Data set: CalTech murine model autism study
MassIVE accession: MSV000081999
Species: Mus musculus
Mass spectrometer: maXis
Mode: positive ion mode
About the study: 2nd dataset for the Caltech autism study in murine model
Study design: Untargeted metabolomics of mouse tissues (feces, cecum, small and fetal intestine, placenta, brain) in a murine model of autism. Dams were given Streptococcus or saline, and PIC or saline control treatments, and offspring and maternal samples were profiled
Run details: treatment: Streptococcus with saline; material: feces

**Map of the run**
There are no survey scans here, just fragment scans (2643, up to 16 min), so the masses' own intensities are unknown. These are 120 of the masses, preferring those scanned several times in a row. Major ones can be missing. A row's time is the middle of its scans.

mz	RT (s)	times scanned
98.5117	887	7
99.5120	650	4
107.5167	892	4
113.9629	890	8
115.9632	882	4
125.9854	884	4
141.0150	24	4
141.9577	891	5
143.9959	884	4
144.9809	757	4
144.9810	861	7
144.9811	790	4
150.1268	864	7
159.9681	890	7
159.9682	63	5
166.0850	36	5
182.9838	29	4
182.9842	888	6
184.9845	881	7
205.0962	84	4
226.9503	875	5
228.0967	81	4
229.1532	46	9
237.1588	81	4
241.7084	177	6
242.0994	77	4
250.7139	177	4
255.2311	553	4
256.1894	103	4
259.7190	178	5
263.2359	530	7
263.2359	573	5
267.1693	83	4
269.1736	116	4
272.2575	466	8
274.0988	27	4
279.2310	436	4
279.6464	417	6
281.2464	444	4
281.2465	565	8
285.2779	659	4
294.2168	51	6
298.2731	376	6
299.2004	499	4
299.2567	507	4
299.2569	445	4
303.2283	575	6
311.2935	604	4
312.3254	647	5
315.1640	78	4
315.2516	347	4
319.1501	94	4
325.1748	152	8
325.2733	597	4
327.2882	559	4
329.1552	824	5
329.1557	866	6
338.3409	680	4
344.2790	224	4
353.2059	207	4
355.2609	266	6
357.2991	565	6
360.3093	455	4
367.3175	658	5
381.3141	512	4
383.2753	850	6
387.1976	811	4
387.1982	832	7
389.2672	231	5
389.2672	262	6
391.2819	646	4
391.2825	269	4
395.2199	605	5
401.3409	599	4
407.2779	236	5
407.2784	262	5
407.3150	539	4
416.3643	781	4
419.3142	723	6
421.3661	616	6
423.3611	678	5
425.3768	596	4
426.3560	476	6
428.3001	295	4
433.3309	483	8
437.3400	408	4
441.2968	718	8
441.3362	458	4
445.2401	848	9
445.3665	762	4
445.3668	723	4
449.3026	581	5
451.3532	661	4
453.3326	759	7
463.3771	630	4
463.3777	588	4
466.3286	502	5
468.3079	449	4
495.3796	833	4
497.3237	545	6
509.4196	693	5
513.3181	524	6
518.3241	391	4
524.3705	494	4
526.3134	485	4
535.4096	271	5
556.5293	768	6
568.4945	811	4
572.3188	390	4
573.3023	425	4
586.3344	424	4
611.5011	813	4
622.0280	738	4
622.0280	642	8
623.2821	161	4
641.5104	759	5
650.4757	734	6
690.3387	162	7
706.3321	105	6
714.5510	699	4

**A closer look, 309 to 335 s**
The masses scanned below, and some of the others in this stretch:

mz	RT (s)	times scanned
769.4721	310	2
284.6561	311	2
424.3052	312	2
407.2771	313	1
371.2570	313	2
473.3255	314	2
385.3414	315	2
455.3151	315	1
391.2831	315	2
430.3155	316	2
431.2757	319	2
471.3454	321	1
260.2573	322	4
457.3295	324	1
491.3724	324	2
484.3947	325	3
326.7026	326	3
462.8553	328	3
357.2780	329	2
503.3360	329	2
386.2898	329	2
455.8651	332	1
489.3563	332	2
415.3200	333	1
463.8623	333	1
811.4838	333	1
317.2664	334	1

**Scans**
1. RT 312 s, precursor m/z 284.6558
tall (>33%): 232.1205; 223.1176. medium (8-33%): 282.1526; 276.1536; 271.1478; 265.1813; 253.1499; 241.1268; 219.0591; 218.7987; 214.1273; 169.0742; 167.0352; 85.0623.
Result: Formula: undetermined. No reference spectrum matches.

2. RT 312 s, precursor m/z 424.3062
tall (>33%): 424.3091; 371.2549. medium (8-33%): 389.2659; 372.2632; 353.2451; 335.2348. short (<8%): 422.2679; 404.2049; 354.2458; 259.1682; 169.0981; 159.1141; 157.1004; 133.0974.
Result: Likely formula C24H38O5 ([M+NH4]+, ion C24H42NO5+). (p = 0.70). Likely class: Steroids and steroid derivatives.
Chance of each structure for C24H38O5 [M+NH4]+: 3-alpha-7-beta-12-keto, CC(CCC(=O)O)C1CCC2C3C(O)CC4CC(O)CCC4(C)C3CC(=O)C12C: 0.25 | 7-Ketodeoxycholic acid, CC(CCC(=O)O)C1CCC2C3C(=O)CC4CC(O)CCC4(C)C3CC(O)C12C: 0.15 | 3-Dehydrocholic acid, CC(CCC(=O)O)C1CCC2C3C(O)CC4CC(=O)CCC4(C)C3CC(O)C12C: 0.04 | other: 0.56
Annotated peaks: m/z 157.1004 C12H13+ | m/z 335.2348 C24H31O+ | m/z 353.2451 C24H33O2+ | m/z 371.2549 C24H35O3+ (loss of 2 H2O + NH3) | m/z 372.2632 C24H36O3+• | m/z 389.2659 C24H37O4+ (loss of H2O + NH3)

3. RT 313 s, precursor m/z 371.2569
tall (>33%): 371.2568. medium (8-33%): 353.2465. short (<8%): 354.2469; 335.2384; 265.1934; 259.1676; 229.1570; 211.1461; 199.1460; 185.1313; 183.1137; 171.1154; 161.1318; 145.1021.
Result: Comes out with scan 2, and together they fit one molecule, C24H38O5, as [M+NH4]+ there and [M+H-2H2O]+ here. So this ion is probably C24H35O3+.
Annotated peaks: m/z 161.1318 C12H17+ | m/z 171.1154 C13H15+ | m/z 185.1313 C14H17+ | m/z 199.1460 C15H19+ | m/z 211.1461 C16H19+ | m/z 229.1570 C16H21O+ | m/z 259.1676 C17H23O2+ | m/z 265.1934 C20H25+ | m/z 353.2465 C24H33O2+ (loss of H2O) | m/z 371.2568 C24H35O3+ precursor

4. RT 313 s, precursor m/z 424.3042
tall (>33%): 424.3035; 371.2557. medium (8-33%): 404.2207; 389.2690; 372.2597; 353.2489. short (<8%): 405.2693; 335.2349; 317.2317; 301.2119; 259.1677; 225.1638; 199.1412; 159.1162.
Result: The ion is C24H42NO5+. (p = 1.00).
Chance of each structure for C24H38O5 [M+NH4]+: 3-alpha-7-beta-12-keto, CC(CCC(=O)O)C1CCC2C3C(O)CC4CC(O)CCC4(C)C3CC(=O)C12C: 0.25 | 7-Ketodeoxycholic acid, CC(CCC(=O)O)C1CCC2C3C(=O)CC4CC(O)CCC4(C)C3CC(O)C12C: 0.22 | 3beta,7alpha,12alpha-Trihydroxychol-5-en-24-oic Acid, CC(CCC(=O)O)C1CCC2C3C(O)C=C4CC(O)CCC4(C)C3CC(O)C12C: 0.06 | 3-Dehydrocholic acid, CC(CCC(=O)O)C1CCC2C3C(O)CC4CC(=O)CCC4(C)C3CC(O)C12C: 0.04 | CC(CCC(=O)O)C1CCC2C3C(O)CC4CC(O)CCC4(C)C3C(=O)CC12C: 0.04 | other: 0.39
Annotated peaks: m/z 159.1162 C12H15+ | m/z 225.1638 C17H21+ | m/z 317.2317 C17H33O5+ | m/z 335.2349 C24H31O+ | m/z 371.2557 C24H35O3+ (loss of 2 H2O + NH3) | m/z 389.2690 C24H37O4+ (loss of H2O + NH3) | m/z 424.3035 C24H42NO5+ precursor

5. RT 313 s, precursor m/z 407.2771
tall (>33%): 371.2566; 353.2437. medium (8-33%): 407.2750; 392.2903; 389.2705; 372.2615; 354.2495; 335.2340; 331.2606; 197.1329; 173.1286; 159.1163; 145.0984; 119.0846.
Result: Appears at about the same time as scan 2, and the two masses fit one molecule, C24H38O5, as [M+NH4]+ there and [M+H]+ here. That would make the ion C24H39O5+.
Chance of each structure: CC(CCC(=O)O)C1CCC2C3C(O)C(O)C4CC(O)CCC4(C)C3CC(O)C12C as [M+H-H2O]+: 0.06 | CC(CCC(=O)O)C1CCC2C(CC=O)C(C3(C)CCC(O)CC3=O)CCC12C as [M+H]+: 0.04 | other: 0.90
Annotated peaks: m/z 119.0846 C9H11+ | m/z 159.1163 C12H15+ | m/z 331.2606 C22H35O2+ (loss of C2H4O3) | m/z 335.2340 C24H31O+ | m/z 353.2437 C24H33O2+ (loss of 3 H2O) | m/z 371.2566 C24H35O3+ (loss of 2 H2O) | m/z 407.2750 C24H39O5+ precursor

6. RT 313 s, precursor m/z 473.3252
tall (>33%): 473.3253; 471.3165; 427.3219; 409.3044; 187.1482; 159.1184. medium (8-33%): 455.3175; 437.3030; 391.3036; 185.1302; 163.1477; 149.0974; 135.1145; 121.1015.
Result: The ion is C29H45O5+.

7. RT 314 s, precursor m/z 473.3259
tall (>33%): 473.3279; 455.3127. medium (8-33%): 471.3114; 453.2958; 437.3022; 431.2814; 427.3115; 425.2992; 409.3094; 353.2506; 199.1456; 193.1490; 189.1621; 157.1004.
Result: Neutral losses: H2O to 455.3127, 2 H2O to 437.3022, CH2O2 + H2O to 409.3094. Fragments with one fitting formula: 157.1004 C12H13+. Formula: undetermined. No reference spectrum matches.

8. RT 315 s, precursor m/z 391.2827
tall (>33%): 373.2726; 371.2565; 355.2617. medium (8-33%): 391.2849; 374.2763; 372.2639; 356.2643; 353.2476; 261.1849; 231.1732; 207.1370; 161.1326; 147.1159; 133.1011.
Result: The ion is C24H39O4+. (p = 1.00).
Annotated peaks: m/z 133.1011 C10H13+ | m/z 147.1159 C11H15+ | m/z 161.1326 C12H17+ | m/z 207.1370 C13H19O2+ | m/z 231.1732 C16H23O+ | m/z 261.1849 C17H25O2+ | m/z 355.2617 C24H35O2+ (loss of 2 H2O) | m/z 372.2639 C24H36O3+• | m/z 373.2726 C24H37O3+ (loss of H2O) | m/z 391.2849 C24H39O4+ precursor

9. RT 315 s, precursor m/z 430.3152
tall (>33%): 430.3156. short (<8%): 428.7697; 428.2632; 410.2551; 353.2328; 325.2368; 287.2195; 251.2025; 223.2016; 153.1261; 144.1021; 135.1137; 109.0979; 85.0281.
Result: [M+H]+ of CAR 16:1;O2, C23H43NO6 (rule-based lipid annotation).
Annotated peaks: m/z 85.0281 C4H5O2+ | m/z 144.1021 C7H14NO2+ | m/z 153.1261 C10H17O+ | m/z 287.2195 C16H31O4+ | m/z 325.2368 C19H33O4+ | m/z 430.3156 C23H44NO6+ precursor

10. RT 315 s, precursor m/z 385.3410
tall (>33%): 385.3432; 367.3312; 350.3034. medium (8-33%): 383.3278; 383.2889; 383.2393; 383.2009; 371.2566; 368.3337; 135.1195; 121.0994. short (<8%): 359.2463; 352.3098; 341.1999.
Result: The ion is C22H45N2O3+. (p = 0.95).
Annotated peaks: m/z 350.3034 C22H40NO2+ (loss of H2O + NH3) | m/z 367.3312 C22H43N2O2+ (loss of H2O) | m/z 385.3432 C22H45N2O3+ precursor

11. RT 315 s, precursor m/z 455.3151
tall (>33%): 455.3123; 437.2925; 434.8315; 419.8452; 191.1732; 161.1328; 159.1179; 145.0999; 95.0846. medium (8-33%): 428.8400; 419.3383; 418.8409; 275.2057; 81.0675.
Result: Ion formula probably C29H43O4+. Much of the strong signal is not assigned to this ion.

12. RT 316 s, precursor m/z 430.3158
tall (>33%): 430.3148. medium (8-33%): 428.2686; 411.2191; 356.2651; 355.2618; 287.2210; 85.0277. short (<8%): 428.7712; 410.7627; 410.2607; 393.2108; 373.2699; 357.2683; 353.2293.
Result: Fragments with one fitting formula: 85.0277 C4H5O2+. Formula: undetermined. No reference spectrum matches.

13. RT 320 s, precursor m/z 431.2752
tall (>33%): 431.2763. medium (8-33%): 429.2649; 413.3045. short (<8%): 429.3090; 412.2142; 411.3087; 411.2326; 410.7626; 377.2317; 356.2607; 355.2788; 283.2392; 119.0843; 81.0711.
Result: Ion formula probably C24H40NaO5+. A better scan would help confirm this.

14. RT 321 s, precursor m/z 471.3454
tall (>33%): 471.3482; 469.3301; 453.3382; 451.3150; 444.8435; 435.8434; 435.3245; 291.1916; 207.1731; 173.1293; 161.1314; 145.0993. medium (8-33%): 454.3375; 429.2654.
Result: Neutral losses: 2 H2O to 435.3245. Fragments with one fitting formula: 161.1314 C12H17+. Formula: undetermined. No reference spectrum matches.

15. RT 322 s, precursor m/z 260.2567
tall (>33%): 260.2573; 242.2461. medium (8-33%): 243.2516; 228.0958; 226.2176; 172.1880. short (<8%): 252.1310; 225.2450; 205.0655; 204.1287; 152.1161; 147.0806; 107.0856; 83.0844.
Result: Likely formula C15H33NO2 ([M+H]+, ion C15H34NO2+). (p = 0.72).
Annotated peaks: m/z 83.0844 C6H11+ | m/z 107.0856 C8H11+ | m/z 242.2461 C15H32NO+ (loss of H2O) | m/z 260.2573 C15H34NO2+ precursor

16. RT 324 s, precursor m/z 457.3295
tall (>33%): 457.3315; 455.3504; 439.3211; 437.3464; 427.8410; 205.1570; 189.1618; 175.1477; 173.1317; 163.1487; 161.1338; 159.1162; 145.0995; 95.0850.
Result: The ion is C29H45O4+. (p = 0.98).
Annotated peaks: m/z 95.0850 C7H11+ | m/z 145.0995 C11H13+ | m/z 159.1162 C12H15+ | m/z 173.1317 C13H17+ | m/z 175.1477 C13H19+ | m/z 189.1618 C14H21+ | m/z 205.1570 C14H21O+ | m/z 439.3211 C29H43O3+ (loss of H2O) | m/z 457.3315 C29H45O4+ precursor

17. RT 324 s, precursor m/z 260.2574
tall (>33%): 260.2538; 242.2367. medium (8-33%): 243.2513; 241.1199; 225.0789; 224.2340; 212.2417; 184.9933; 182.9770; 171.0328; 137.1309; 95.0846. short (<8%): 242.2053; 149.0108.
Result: Formula: undetermined. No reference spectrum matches.

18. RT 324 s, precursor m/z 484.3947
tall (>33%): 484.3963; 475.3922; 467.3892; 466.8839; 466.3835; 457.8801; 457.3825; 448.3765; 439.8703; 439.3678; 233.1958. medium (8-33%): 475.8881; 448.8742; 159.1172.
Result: Neutral losses: H2O to 466.3835, HCN to 457.3825. Formula: undetermined. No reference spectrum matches.

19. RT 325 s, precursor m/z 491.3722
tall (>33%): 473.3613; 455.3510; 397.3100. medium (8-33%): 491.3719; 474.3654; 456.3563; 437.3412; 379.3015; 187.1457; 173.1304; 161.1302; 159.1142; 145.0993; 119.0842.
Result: Likely formula C30H50O5 ([M+H]+, ion C30H51O5+). (p = 0.89).
Annotated peaks: m/z 119.0842 C9H11+ | m/z 397.3100 C27H41O2+ | m/z 437.3412 C30H45O2+ (loss of 3 H2O) | m/z 455.3510 C30H47O3+ (loss of 2 H2O) | m/z 473.3613 C30H49O4+ (loss of H2O) | m/z 491.3719 C30H51O5+ precursor

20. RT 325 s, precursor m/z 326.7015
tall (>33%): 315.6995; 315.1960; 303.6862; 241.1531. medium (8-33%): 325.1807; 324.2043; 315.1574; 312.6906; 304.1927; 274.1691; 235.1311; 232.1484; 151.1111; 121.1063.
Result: Formula: undetermined. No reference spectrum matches.

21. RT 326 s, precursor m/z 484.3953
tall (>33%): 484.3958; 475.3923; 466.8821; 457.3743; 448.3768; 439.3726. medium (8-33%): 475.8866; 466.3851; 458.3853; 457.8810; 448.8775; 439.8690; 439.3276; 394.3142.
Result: Neutral losses: H2O to 466.3851, CH3NO to 439.3726. Formula: undetermined. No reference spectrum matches.

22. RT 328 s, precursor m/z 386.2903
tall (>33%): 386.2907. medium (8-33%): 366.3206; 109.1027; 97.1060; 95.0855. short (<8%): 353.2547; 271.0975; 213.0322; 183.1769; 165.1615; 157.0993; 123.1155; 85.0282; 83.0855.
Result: Ion formula probably C21H40NO5+. A better scan would help confirm this.

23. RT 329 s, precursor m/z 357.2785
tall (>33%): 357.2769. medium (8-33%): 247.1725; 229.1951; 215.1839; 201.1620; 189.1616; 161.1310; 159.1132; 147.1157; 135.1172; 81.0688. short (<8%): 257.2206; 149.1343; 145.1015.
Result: The ion is C24H37O2+.

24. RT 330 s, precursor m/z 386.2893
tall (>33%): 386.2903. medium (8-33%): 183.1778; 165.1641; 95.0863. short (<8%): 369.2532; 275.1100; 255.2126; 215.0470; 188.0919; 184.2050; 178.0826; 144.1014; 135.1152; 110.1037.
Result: Ion formula probably C21H40NO5+.

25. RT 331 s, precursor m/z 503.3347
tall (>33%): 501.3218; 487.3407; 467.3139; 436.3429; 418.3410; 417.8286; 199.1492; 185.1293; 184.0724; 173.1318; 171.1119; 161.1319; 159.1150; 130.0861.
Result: Neutral losses: 2 H2O to 467.3139. Fragments with one fitting formula: 173.1318 C13H17+, 161.1319 C12H17+, 130.0861 C6H12NO2+. Formula: undetermined. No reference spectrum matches.

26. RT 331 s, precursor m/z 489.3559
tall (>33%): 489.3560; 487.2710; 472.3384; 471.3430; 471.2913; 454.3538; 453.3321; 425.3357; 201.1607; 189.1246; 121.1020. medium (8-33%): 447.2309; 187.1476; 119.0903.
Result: The ion is C30H49O5+. Much of the strong signal is not assigned to this ion.

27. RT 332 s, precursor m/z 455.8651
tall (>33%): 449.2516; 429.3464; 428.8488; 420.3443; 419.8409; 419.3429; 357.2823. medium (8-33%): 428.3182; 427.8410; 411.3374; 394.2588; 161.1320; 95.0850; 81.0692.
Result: Fragments with one fitting formula: 161.1320 C12H17+, 95.0850 C7H11+, 81.0692 C6H9+. Formula: undetermined. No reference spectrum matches.

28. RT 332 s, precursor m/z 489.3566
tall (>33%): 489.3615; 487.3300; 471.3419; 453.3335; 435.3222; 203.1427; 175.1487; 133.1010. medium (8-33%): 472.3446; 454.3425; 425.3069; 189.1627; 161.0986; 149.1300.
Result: Likely formula C30H48O5 ([M+H]+, ion C30H49O5+).

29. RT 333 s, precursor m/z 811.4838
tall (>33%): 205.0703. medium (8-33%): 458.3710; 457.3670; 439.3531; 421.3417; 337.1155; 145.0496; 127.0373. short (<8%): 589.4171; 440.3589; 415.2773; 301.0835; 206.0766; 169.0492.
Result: Likely formula C43H70O14 ([M+H]+, ion C43H71O14+). (p = 0.90). Likely class: Prenol lipids.
Annotated peaks: m/z 145.0496 C6H9O4+ | m/z 169.0492 C8H9O4+ | m/z 205.0703 C8H13O6+ | m/z 301.0835 C20H13O3+ | m/z 439.3531 C30H47O2+ | m/z 457.3670 C30H49O3+ | m/z 458.3710 C30H50O3+•

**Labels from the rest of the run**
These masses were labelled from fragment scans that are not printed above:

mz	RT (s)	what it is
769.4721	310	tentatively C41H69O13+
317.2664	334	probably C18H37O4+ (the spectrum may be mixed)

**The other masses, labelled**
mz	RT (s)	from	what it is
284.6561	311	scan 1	unlabelled
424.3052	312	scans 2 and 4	probably C24H38O5 [M+NH4]+
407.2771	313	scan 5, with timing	probably [M+H]+ of the molecule that gives 424.3052 (C24H38O5)
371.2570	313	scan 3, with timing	probably [M+H-2H2O]+ of the molecule that gives 424.3052 (C24H38O5)
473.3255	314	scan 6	probably C29H45O5+
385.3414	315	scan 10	C22H45N2O3+
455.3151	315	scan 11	tentatively C29H43O4+ (the spectrum may be mixed)
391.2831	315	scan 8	C24H39O4+
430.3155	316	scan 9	CAR 16:1;O2, C23H43NO6 [M+H]+
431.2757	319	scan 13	tentatively C24H40NaO5+
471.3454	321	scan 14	unlabelled
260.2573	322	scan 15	probably C15H33NO2 [M+H]+
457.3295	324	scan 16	C29H45O4+
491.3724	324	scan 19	probably C30H50O5 [M+H]+
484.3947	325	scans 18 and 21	unlabelled
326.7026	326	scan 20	unlabelled
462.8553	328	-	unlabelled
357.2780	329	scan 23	probably C24H37O2+
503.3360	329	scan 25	unlabelled
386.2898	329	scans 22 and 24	tentatively C21H40NO5+
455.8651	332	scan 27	unlabelled
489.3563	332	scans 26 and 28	probably C30H48O5 [M+H]+
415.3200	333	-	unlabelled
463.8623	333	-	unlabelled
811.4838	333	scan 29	probably C43H70O14 [M+H]+

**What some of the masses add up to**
- At 312 s, 3 masses probably come from one molecule, C24H38O5: 424.3052 [M+NH4]+, 407.2771 [M+H]+ and 371.2570 [M+H-2H2O]+.